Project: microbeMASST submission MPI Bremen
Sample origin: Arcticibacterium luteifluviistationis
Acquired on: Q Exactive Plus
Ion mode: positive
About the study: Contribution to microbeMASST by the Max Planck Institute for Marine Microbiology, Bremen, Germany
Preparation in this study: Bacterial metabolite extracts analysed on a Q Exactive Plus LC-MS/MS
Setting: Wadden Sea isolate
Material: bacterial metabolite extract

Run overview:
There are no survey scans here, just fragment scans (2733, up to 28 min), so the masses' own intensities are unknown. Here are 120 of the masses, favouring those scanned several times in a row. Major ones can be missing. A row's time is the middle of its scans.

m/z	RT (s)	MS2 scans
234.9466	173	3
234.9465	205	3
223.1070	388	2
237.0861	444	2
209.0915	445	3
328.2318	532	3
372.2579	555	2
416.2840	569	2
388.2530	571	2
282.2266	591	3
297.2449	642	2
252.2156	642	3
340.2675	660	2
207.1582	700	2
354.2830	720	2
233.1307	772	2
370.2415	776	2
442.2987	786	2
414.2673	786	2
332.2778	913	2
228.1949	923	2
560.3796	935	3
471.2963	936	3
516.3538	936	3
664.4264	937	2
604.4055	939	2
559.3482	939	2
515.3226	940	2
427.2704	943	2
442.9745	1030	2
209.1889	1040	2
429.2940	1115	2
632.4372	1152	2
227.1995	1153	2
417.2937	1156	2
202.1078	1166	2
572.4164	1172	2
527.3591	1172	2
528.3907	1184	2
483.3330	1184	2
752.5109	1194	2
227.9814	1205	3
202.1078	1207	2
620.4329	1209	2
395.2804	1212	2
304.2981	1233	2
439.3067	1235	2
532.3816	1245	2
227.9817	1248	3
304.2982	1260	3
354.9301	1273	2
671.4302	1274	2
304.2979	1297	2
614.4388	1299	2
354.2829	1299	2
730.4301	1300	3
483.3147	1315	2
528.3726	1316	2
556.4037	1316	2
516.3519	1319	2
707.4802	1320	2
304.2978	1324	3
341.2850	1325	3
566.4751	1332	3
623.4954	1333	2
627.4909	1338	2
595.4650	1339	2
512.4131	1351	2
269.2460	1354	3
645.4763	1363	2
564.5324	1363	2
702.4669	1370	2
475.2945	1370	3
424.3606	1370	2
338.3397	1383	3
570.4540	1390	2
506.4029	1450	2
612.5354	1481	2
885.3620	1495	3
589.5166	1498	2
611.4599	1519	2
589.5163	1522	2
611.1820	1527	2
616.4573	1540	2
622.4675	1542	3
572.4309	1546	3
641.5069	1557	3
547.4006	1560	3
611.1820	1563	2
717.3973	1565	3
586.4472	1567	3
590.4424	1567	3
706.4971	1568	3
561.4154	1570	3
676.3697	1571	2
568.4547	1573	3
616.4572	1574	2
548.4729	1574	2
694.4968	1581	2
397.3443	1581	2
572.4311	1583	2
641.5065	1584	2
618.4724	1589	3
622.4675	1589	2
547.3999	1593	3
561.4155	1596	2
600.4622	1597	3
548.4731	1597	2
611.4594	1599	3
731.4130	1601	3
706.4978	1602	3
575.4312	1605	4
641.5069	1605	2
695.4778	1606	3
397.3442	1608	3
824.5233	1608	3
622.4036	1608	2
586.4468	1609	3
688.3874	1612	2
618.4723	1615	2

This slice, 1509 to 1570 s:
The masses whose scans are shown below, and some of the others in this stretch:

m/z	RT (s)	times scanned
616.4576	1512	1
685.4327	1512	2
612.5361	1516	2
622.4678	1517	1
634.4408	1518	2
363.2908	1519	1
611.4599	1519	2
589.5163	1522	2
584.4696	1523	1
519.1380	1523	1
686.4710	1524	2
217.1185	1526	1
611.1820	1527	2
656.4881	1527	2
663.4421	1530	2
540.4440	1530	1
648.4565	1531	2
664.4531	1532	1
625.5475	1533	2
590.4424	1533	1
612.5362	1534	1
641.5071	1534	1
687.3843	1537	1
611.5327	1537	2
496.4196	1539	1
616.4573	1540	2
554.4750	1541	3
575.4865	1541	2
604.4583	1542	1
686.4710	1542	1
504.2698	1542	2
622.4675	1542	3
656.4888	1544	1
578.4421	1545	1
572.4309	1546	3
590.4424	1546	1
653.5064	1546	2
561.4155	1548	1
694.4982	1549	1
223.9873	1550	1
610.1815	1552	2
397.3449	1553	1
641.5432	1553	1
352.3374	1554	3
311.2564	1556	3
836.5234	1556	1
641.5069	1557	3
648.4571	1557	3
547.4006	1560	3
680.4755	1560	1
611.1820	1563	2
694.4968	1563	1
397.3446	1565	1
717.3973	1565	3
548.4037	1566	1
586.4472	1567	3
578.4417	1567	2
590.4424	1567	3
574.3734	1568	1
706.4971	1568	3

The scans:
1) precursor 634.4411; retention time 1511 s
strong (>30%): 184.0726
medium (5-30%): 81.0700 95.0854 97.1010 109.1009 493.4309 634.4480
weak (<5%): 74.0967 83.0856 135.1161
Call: Level 3: PC 25:1 | C33H64NO8P | [M+H]+. Sum composition; the individual chains are not resolved.
Peak assignments:
- 81.0700 = C6H9+
- 95.0854 = C7H11+
- 97.1010 = C7H13+
- 109.1009 = C8H13+
- 184.0726 = C5H15NO4P+
- 634.4480 = C33H65NO8P+ precursor

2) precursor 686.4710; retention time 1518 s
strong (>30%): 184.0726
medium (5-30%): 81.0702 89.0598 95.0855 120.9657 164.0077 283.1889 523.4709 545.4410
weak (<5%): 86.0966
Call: Tentative composition C35H70NNaO8P+. (p = 0.59). Likely class: Glycerophospholipids.
Peak assignments:
- 81.0702 = C6H9+
- 95.0855 = C7H11+
- 164.0077 = C2H8NNaO4P+
- 283.1889 = C16H27O4+

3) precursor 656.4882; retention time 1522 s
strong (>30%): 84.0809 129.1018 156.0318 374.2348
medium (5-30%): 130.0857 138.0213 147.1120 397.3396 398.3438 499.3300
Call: By mass alone: 147.1120 C6H15N2O2+, 129.1018 C6H13N2O+, 84.0809 C5H10N+. Possible markers: 84.0809 (lysine or pipecolate immonium).

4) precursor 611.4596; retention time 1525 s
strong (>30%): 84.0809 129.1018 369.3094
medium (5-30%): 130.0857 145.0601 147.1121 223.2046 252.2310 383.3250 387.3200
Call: Tentatively CCCCC=CCCCCCCCC(=O)OC(CCCCCCC)CCCCCCC(=O)NCC(=O)NC(CO)C(=O)O or a related isomer (C34H62N2O7, [M+H]+). (p = 0.52). Likely class: Carboxylic acids and derivatives.
Candidates for C34H62N2O7 [M+H]+, with the chance of each:
- CCCCC=CCCCCCCCC(=O)OC(CCCCCCC)CCCCCCC(=O)NCC(=O)NC(CO)C(=O)O 0.16
- other 0.84
Peak assignments:
- 84.0809 = C5H10N+
- 129.1018 = C6H13N2O+
- 130.0857 = C6H12NO2+
- 145.0601 = C5H9N2O3+
- 147.1121 = C6H15N2O2+
- 223.2046 = C15H27O+
- 252.2310 = C16H30NO+
- 369.3094 = C21H41N2O3+
- 383.3250 = C22H43N2O3+
- 387.3200 = C21H43N2O4+

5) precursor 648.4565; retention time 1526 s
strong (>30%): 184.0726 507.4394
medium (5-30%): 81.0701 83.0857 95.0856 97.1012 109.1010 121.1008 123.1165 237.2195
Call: The ion is C34H67NO8P+. (p = 1.00). Likely class: Glycerophospholipids.
Peak assignments:
- 81.0701 = C6H9+
- 83.0857 = C6H11+
- 95.0856 = C7H11+
- 97.1012 = C7H13+
- 109.1010 = C8H13+
- 121.1008 = C9H13+
- 123.1165 = C9H15+
- 184.0726 = C5H15NO4P+
- 507.4394 = C32H59O4+

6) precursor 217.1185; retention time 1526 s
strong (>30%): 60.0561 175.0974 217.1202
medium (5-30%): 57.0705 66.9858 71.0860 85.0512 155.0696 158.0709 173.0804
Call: Tentative composition C10H13N6+. This spectrum alone may not be enough to confirm it. (p = 0.84).
Candidates for C10H12N6 [M+H]+, with the chance of each:
- 2-N-(4-methylphenyl)-1,3,5-triazine-2,4,6-triamine, Cc1ccc(Nc2nc(N)nc(N)n2)cc1 0.07
- 2-N-(3-methylphenyl)-1,3,5-triazine-2,4,6-triamine, Cc1cccc(Nc2nc(N)nc(N)n2)c1 0.03
- other 0.90
Peak assignments:
- 57.0705 = C4H9+
- 158.0709 = C9H8N3+ loss of CH5N3
- 175.0974 = C9H11N4+ loss of CH2N2
- 217.1202 = C10H13N6+ precursor

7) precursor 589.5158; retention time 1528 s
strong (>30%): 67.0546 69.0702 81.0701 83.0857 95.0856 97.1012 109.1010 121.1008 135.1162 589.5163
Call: The ion is C38H69O4+. (p = 0.99). Likely class: Glycerolipids.
Peak assignments:
- 67.0546 = C5H7+
- 69.0702 = C5H9+
- 81.0701 = C6H9+
- 83.0857 = C6H11+
- 95.0856 = C7H11+
- 97.1012 = C7H13+
- 109.1010 = C8H13+
- 121.1008 = C9H13+
- 135.1162 = C10H15+
- 589.5163 = C38H69O4+ precursor

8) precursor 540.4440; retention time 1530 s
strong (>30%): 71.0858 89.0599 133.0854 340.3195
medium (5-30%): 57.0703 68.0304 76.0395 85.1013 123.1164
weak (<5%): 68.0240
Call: The ion is C28H62NO8+. (p = 0.98). Likely class: Organooxygen compounds.
Peak assignments:
- 57.0703 = C4H9+
- 71.0858 = C5H11+
- 85.1013 = C6H13+
- 123.1164 = C9H15+

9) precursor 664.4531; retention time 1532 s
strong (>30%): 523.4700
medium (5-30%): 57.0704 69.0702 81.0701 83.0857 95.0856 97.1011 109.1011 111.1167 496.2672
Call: By mass alone: 111.1167 C8H15+, 109.1011 C8H13+, 97.1011 C7H13+, 95.0856 C7H11+, 83.0857 C6H11+, 81.0701 C6H9+, 69.0702 C5H9+. Ranked ion formulas (unconfirmed): C34H67NO9P+, score 0.20.

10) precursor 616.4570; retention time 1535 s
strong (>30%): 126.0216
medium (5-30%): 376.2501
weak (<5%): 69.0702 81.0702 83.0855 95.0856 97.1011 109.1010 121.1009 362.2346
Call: Ranked ion formulas (unconfirmed): C34H66NO6S+, score 0.40.

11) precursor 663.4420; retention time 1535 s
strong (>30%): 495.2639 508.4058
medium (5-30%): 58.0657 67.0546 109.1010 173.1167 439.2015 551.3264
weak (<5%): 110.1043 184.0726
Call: Tentative composition C34H65NO9P+. What was isolated is the M+1 isotope of that ion.

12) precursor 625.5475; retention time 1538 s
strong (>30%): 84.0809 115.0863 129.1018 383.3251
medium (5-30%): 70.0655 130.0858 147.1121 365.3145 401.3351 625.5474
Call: C37H73N2O5+; most likely C37H72N2O5 as [M+H]+. No structure assigned. (p = 0.99). Likely class: Carboxylic acids and derivatives.
Peak assignments:
- 70.0655 = C4H8N+
- 84.0809 = C5H10N+
- 115.0863 = C5H11N2O+
- 129.1018 = C6H13N2O+
- 130.0858 = C6H12NO2+
- 147.1121 = C6H15N2O2+
- 365.3145 = C22H41N2O2+
- 383.3251 = C22H43N2O3+
- 401.3351 = C22H45N2O4+
- 625.5474 = C37H73N2O5+ precursor

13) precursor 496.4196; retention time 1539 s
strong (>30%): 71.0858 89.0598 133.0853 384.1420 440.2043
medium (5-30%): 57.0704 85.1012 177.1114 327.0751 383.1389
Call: Tentatively 3,6,9,12,15,18-Hexaoxadotriacontan-1-ol, CCCCCCCCCCCCCCOCCOCCOCCOCCOCCOCCO or a related isomer (C26H54O7, [M+NH4]+). (p = 0.51). Likely class: Organooxygen compounds.
Candidates for C26H54O7 [M+NH4]+, with the chance of each:
- 3,6,9,12,15,18-Hexaoxadotriacontan-1-ol, CCCCCCCCCCCCCCOCCOCCOCCOCCOCCOCCO 0.32
- other 0.68
Peak assignments:
- 57.0704 = C4H9+
- 71.0858 = C5H11+
- 85.1012 = C6H13+

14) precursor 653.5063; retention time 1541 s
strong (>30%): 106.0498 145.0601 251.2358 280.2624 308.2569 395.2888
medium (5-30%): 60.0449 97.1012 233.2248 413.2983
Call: Tentatively CCCCCC=CCCCCCCCC(=O)OC(CCCCCCCC)CCCCCCCC(=O)NCC(=O)NC(CO)C(=O)O or a related isomer (C37H68N2O7, [M+H]+). (p = 0.53). Likely class: Carboxylic acids and derivatives.
Peak assignments:
- 60.0449 = C2H6NO+
- 97.1012 = C7H13+
- 106.0498 = C3H8NO3+
- 145.0601 = C5H9N2O3+
- 251.2358 = C17H31O+
- 280.2624 = C18H34NO+
- 308.2569 = C19H34NO2+
- 395.2888 = C22H39N2O4+

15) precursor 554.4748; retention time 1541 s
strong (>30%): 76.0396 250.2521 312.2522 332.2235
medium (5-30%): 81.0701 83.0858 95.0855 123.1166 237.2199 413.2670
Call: C33H64NO5+; most likely C33H63NO5 as [M+H]+. No structure assigned. (p = 0.93). Likely class: Carboxylic acids and derivatives. A better scan would help confirm this.
Candidates for C33H63NO5 [M+H]+, with the chance of each:
- Topostin B-553, CCCCCCCCCCCCCC(CC(=O)NCC(=O)O)OC(=O)CCCCCCCCCCCC(C)C 0.09
- CC(C)CCCCCCCCCCCC(=O)OC(CCCCCCCCCCC(C)C)CC(=O)NCC(=O)O 0.07
- NAGly 15:0/16:0, CCCCCCCCCCCCCCC(=O)OC(CCCCCCCC)CCCCCCC(=O)NCC(=O)O 0.04
- other 0.80
Peak assignments:
- 76.0396 = C2H6NO2+
- 81.0701 = C6H9+
- 83.0858 = C6H11+
- 95.0855 = C7H11+
- 123.1166 = C9H15+
- 237.2199 = C16H29O+
- 250.2521 = C17H32N+
- 312.2522 = C18H34NO3+

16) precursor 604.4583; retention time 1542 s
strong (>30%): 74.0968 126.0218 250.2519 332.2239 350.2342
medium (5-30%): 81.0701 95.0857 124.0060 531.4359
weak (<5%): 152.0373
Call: Tentative composition C33H66NO6S+. (p = 0.74).
Candidates for C33H65NO6S [M+H]+, with the chance of each:
- CC(C)CCCCCCCCCC=CC(O)C(CS(=O)(=O)O)NC(=O)C(O)CCCCCCCCCCCC(C)C (in silico) 0.16
- other 0.84
Peak assignments:
- 74.0968 = C4H12N+
- 81.0701 = C6H9+
- 95.0857 = C7H11+
- 124.0060 = C2H6NO3S+
- 126.0218 = C2H8NO3S+
- 152.0373 = C4H10NO3S+
- 250.2519 = C17H32N+
- 332.2239 = C17H34NO3S+
- 350.2342 = C17H36NO4S+

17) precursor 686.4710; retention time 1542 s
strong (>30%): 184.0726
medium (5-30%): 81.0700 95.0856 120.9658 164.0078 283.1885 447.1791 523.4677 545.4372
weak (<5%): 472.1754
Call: Tentative composition C35H70NNaO8P+. (p = 0.59). Likely class: Glycerophospholipids.
Peak assignments:
- 81.0700 = C6H9+
- 95.0856 = C7H11+
- 164.0078 = C2H8NNaO4P+
- 283.1885 = C14H28NaO4+
- 523.4677 = C31H64NaO4+

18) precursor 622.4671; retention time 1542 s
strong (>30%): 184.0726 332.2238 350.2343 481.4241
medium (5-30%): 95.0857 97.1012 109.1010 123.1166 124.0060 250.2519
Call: By mass alone: 123.1166 C9H15+, 109.1010 C8H13+, 97.1012 C7H13+, 95.0857 C7H11+.

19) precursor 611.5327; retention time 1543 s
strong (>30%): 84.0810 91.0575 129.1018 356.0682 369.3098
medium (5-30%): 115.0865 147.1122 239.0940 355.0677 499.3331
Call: Likely (3-(tetradecanoyloxy)hexadecanoyl)lysine, CCCCCCCCCCCCCC(=O)OC(CCCCCCCCCCCCC)CC(=O)NC(CCCCN)C(=O)O or a close isomer (C36H70N2O5, [M+H]+). (p = 0.82). Likely class: Carboxylic acids and derivatives.
Peak assignments:
- 84.0810 = C5H10N+
- 115.0865 = C5H11N2O+
- 129.1018 = C6H13N2O+
- 147.1122 = C6H15N2O2+
- 369.3098 = C21H41N2O3+

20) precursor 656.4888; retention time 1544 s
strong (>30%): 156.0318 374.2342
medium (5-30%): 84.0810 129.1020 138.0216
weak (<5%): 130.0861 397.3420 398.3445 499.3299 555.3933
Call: Tentative composition C37H70NO6S+. (p = 0.55).
Peak assignments:
- 84.0810 = C5H10N+
- 138.0216 = C3H8NO3S+
- 156.0318 = C3H10NO4S+
- 374.2342 = C19H36NO4S+

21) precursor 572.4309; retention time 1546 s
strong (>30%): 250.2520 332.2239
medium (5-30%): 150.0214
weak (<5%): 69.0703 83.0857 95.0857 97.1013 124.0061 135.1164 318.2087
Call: The ion is C32H62NO5S+. (p = 0.98). Likely class: Fatty Acyls.
Candidates, with the chance of each:
- CCCCCC=CCCCCCCCC(=O)NC(CS(=O)(=O)O)C(O)C=CCCCCCCCCCCCC as [M+H]+ 0.28
- CC(C)CCCCCCCCCC=CC(O)C(CS(=O)(=O)O)NC(=O)C(O)CCCCCCCCCCC(C)C as [M+H-H2O]+ 0.09
- other 0.63
Peak assignments:
- 150.0214 = C4H8NO3S+
- 250.2520 = C17H32N+
- 332.2239 = C17H34NO3S+

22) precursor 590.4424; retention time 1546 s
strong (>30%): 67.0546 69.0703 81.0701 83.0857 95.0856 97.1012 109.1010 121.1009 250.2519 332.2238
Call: C32H64NO6S+; most likely C32H63NO6S as [M+H]+. No structure assigned. (p = 0.76).
Peak assignments:
- 67.0546 = C5H7+
- 69.0703 = C5H9+
- 81.0701 = C6H9+
- 83.0857 = C6H11+
- 95.0856 = C7H11+
- 97.1012 = C7H13+
- 109.1010 = C8H13+
- 121.1009 = C9H13+
- 250.2519 = C17H32N+
- 332.2238 = C17H34NO3S+

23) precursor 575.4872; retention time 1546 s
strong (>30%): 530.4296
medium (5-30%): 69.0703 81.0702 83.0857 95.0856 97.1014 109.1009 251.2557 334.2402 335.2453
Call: By mass alone: 109.1009 C8H13+, 97.1014 C7H13+, 95.0856 C7H11+, 83.0857 C6H11+, 81.0702 C6H9+, 69.0703 C5H9+. Ranked ion formulas (unconfirmed): C34H63N4O3+, score 0.09.

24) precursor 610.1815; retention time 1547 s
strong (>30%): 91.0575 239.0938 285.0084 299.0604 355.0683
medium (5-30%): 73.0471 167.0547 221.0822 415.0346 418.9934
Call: Reads as siloxane background ion. (p = 0.95)

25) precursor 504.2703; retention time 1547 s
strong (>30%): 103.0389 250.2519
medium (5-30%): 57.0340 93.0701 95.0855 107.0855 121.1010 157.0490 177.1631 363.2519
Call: C24H43NO8P+; most likely C24H42NO8P as [M+H]+. No structure assigned. (p = 0.79). Likely class: Glycerophospholipids.
Candidates for C24H42NO8P [M+H]+, with the chance of each:
- CCCCCC=CCC=CCC=CCCCCC(=O)OC(COC=O)COP(=O)(O)OCCN (in silico) 0.07
- CCCCCC=CCC=CCC=CCCCCC(=O)OCC(COP(=O)(O)OCCN)OC=O (in silico) 0.07
- other 0.86
Peak assignments:
- 57.0340 = C3H5O+
- 93.0701 = C7H9+
- 95.0855 = C7H11+
- 103.0389 = C4H7O3+
- 107.0855 = C8H11+
- 121.1010 = C9H13+
- 157.0490 = C7H9O4+
- 177.1631 = C13H21+
- 250.2519 = C17H32N+
- 363.2519 = C22H35O4+

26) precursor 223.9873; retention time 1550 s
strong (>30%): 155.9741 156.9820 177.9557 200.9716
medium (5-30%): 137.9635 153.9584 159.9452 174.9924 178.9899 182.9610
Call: Reads as inorganic or metal-containing ion. (p = 0.80)

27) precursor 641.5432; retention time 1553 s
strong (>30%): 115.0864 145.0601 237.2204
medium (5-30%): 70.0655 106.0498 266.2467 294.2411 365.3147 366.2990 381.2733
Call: Tentative composition C37H73N2O6+. Another ion of the same compound would help confirm this. (p = 0.87).
Peak assignments:
- 70.0655 = C4H8N+
- 106.0498 = C3H8NO3+
- 115.0864 = C5H11N2O+
- 145.0601 = C5H9N2O3+
- 237.2204 = C16H29O+
- 266.2467 = C17H32NO+
- 294.2411 = C18H32NO2+
- 365.3147 = C22H41N2O2+
- 366.2990 = C22H40NO3+

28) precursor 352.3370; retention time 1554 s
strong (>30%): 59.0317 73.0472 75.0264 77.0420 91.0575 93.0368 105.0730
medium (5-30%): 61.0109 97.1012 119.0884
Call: By mass alone: 97.1012 C7H13+.

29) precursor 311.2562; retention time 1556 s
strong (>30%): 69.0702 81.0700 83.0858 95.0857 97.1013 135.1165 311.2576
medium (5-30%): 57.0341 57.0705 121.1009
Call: A weak lead: MG 16:1, C19H36O4, [M+H-H2O]+. (p = 0.53).
Peak assignments:
- 57.0341 = C3H5O+
- 57.0705 = C4H9+
- 69.0702 = C5H9+
- 81.0700 = C6H9+
- 83.0858 = C6H11+
- 95.0857 = C7H11+
- 97.1013 = C7H13+
- 121.1009 = C9H13+
- 135.1165 = C10H15+
- 311.2576 = C19H35O3+ precursor

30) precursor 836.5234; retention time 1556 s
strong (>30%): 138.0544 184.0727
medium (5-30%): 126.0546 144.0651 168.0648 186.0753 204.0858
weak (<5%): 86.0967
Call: By mass alone: 144.0651 C6H10NO3+, 138.0544 C7H8NO2+, 126.0546 C6H8NO2+.

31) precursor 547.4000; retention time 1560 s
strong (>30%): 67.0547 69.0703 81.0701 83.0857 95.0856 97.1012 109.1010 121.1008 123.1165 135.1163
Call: By mass alone: 135.1163 C10H15+, 123.1165 C9H15+, 121.1008 C9H13+, 109.1010 C8H13+, 97.1012 C7H13+, 95.0856 C7H11+, 83.0857 C6H11+, 81.0701 C6H9+, 69.0703 C5H9+, 67.0547 C5H7+. Ranked ion formulas (unconfirmed): C30H59O6S+, score 0.47.

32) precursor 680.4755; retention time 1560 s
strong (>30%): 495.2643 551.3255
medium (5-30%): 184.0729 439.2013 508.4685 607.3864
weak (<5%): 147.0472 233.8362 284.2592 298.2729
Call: [M+NH4]+ of C42H63O4P; best candidate, uncertain: Tris(2,4-di-tert-butylphenyl)phosphate, CC(C)(C)c1ccc(OP(=O)(Oc2ccc(C(C)(C)C)cc2C(C)(C)C)Oc2ccc(C(C)(C)C)cc2C(C)(C)C)c(C(C)(C)C)c1. (p = 0.62). Likely class: Organic phosphoric acids and derivatives.
Candidates for C42H63O4P [M+NH4]+, with the chance of each:
- Tris(2,4-di-tert-butylphenyl)phosphate, CC(C)(C)c1ccc(OP(=O)(Oc2ccc(C(C)(C)C)cc2C(C)(C)C)Oc2ccc(C(C)(C)C)cc2C(C)(C)C)c(C(C)(C)C)c1 0.62
- other 0.38
Peak assignments:
- 184.0729 = C5H15NO4P+
- 439.2013 = C26H32O4P+
- 495.2643 = C30H40O4P+
- 551.3255 = C34H48O4P+

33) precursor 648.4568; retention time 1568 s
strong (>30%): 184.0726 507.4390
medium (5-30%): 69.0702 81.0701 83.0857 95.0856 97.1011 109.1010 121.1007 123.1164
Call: The ion is C34H67NO8P+. (p = 1.00). Likely class: Glycerophospholipids.
Peak assignments:
- 69.0702 = C5H9+
- 81.0701 = C6H9+
- 83.0857 = C6H11+
- 95.0856 = C7H11+
- 97.1011 = C7H13+
- 109.1010 = C8H13+
- 121.1007 = C9H13+
- 123.1164 = C9H15+
- 184.0726 = C5H15NO4P+
- 507.4390 = C32H59O4+

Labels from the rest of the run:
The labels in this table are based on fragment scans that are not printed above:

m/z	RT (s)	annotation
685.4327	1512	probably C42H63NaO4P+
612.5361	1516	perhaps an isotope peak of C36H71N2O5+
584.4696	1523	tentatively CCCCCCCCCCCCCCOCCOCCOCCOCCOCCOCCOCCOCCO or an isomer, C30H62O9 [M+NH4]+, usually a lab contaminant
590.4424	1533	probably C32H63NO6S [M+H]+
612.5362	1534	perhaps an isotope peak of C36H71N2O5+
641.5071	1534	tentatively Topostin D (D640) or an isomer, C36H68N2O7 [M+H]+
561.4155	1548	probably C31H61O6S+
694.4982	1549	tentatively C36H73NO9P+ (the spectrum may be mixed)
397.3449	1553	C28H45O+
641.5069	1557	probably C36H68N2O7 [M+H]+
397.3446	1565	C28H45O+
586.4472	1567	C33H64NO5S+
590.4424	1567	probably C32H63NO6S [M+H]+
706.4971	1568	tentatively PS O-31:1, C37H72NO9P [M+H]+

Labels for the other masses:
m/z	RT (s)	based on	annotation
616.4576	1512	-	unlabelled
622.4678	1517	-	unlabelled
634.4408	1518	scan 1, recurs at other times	PC 25:1, C33H64NO8P [M+H]+ (perhaps background, or a peak's tail)
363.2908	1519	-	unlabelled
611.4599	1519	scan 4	tentatively CCCCC=CCCCCCCCC(=O)OC(CCCCCCC)CCCCCCC(=O)NCC(=O)NC(CO)C(=O)O or an isomer, C34H62N2O7 [M+H]+
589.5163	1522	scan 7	C38H69O4+
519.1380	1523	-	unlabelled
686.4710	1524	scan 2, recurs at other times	tentatively C35H70NNaO8P+ (perhaps background, or a peak's tail)
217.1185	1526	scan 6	tentatively C10H13N6+
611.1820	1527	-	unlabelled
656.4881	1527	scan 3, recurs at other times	unlabelled (perhaps background, or a peak's tail)
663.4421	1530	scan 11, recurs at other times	perhaps an isotope peak of C34H65NO9P+ (perhaps background, or a peak's tail)
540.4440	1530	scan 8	C28H62NO8+
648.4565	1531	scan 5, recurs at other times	C34H67NO8P+ (perhaps background, or a peak's tail)
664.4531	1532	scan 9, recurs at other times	unlabelled (perhaps background, or a peak's tail)
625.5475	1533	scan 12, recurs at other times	probably C37H72N2O5 [M+H]+ (perhaps background, or a peak's tail)
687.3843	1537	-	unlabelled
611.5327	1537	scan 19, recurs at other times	likely (3-(tetradecanoyloxy)hexadecanoyl)lysine or an isomer, C36H70N2O5 [M+H]+ (perhaps background, or a peak's tail)
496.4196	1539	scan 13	tentatively 3,6,9,12,15,18-Hexaoxadotriacontan-1-ol or an isomer, C26H54O7 [M+NH4]+, usually a lab contaminant
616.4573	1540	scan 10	unlabelled
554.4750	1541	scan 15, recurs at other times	probably C33H63NO5 [M+H]+ (perhaps background, or a peak's tail)
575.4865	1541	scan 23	unlabelled
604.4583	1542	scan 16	tentatively C33H66NO6S+
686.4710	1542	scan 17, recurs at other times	tentatively C35H70NNaO8P+ (perhaps background, or a peak's tail)
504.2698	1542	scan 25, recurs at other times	probably C24H42NO8P [M+H]+ (perhaps background, or a peak's tail)
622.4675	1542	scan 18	unlabelled
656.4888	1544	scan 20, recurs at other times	tentatively C37H70NO6S+ (perhaps background, or a peak's tail)
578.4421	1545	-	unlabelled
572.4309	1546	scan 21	C32H62NO5S+
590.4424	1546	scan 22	probably C32H63NO6S [M+H]+
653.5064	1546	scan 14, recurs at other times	tentatively CCCCCC=CCCCCCCCC(=O)OC(CCCCCCCC)CCCCCCCC(=O)NCC(=O)NC(CO)C(=O)O or an isomer, C37H68N2O7 [M+H]+ (perhaps background, or a peak's tail)
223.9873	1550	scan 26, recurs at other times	probably an inorganic or metal-containing ion (perhaps background, or a peak's tail)
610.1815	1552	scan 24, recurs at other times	probably a siloxane background ion (perhaps background, or a peak's tail)
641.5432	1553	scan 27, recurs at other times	tentatively C37H73N2O6+ (perhaps background, or a peak's tail)
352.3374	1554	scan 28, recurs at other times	unlabelled (perhaps background, or a peak's tail)
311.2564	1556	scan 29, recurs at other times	tentatively MG 16:1, C19H36O4 [M+H-H2O]+ (perhaps background, or a peak's tail)
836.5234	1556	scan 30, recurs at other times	unlabelled (perhaps background, or a peak's tail)
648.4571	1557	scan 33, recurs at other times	C34H67NO8P+ (perhaps background, or a peak's tail)
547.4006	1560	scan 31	unlabelled
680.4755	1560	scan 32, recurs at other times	tentatively Tris(2,4-di-tert-butylphenyl)phosphate, C42H63O4P [M+NH4]+, usually a lab contaminant (perhaps background, or a peak's tail)
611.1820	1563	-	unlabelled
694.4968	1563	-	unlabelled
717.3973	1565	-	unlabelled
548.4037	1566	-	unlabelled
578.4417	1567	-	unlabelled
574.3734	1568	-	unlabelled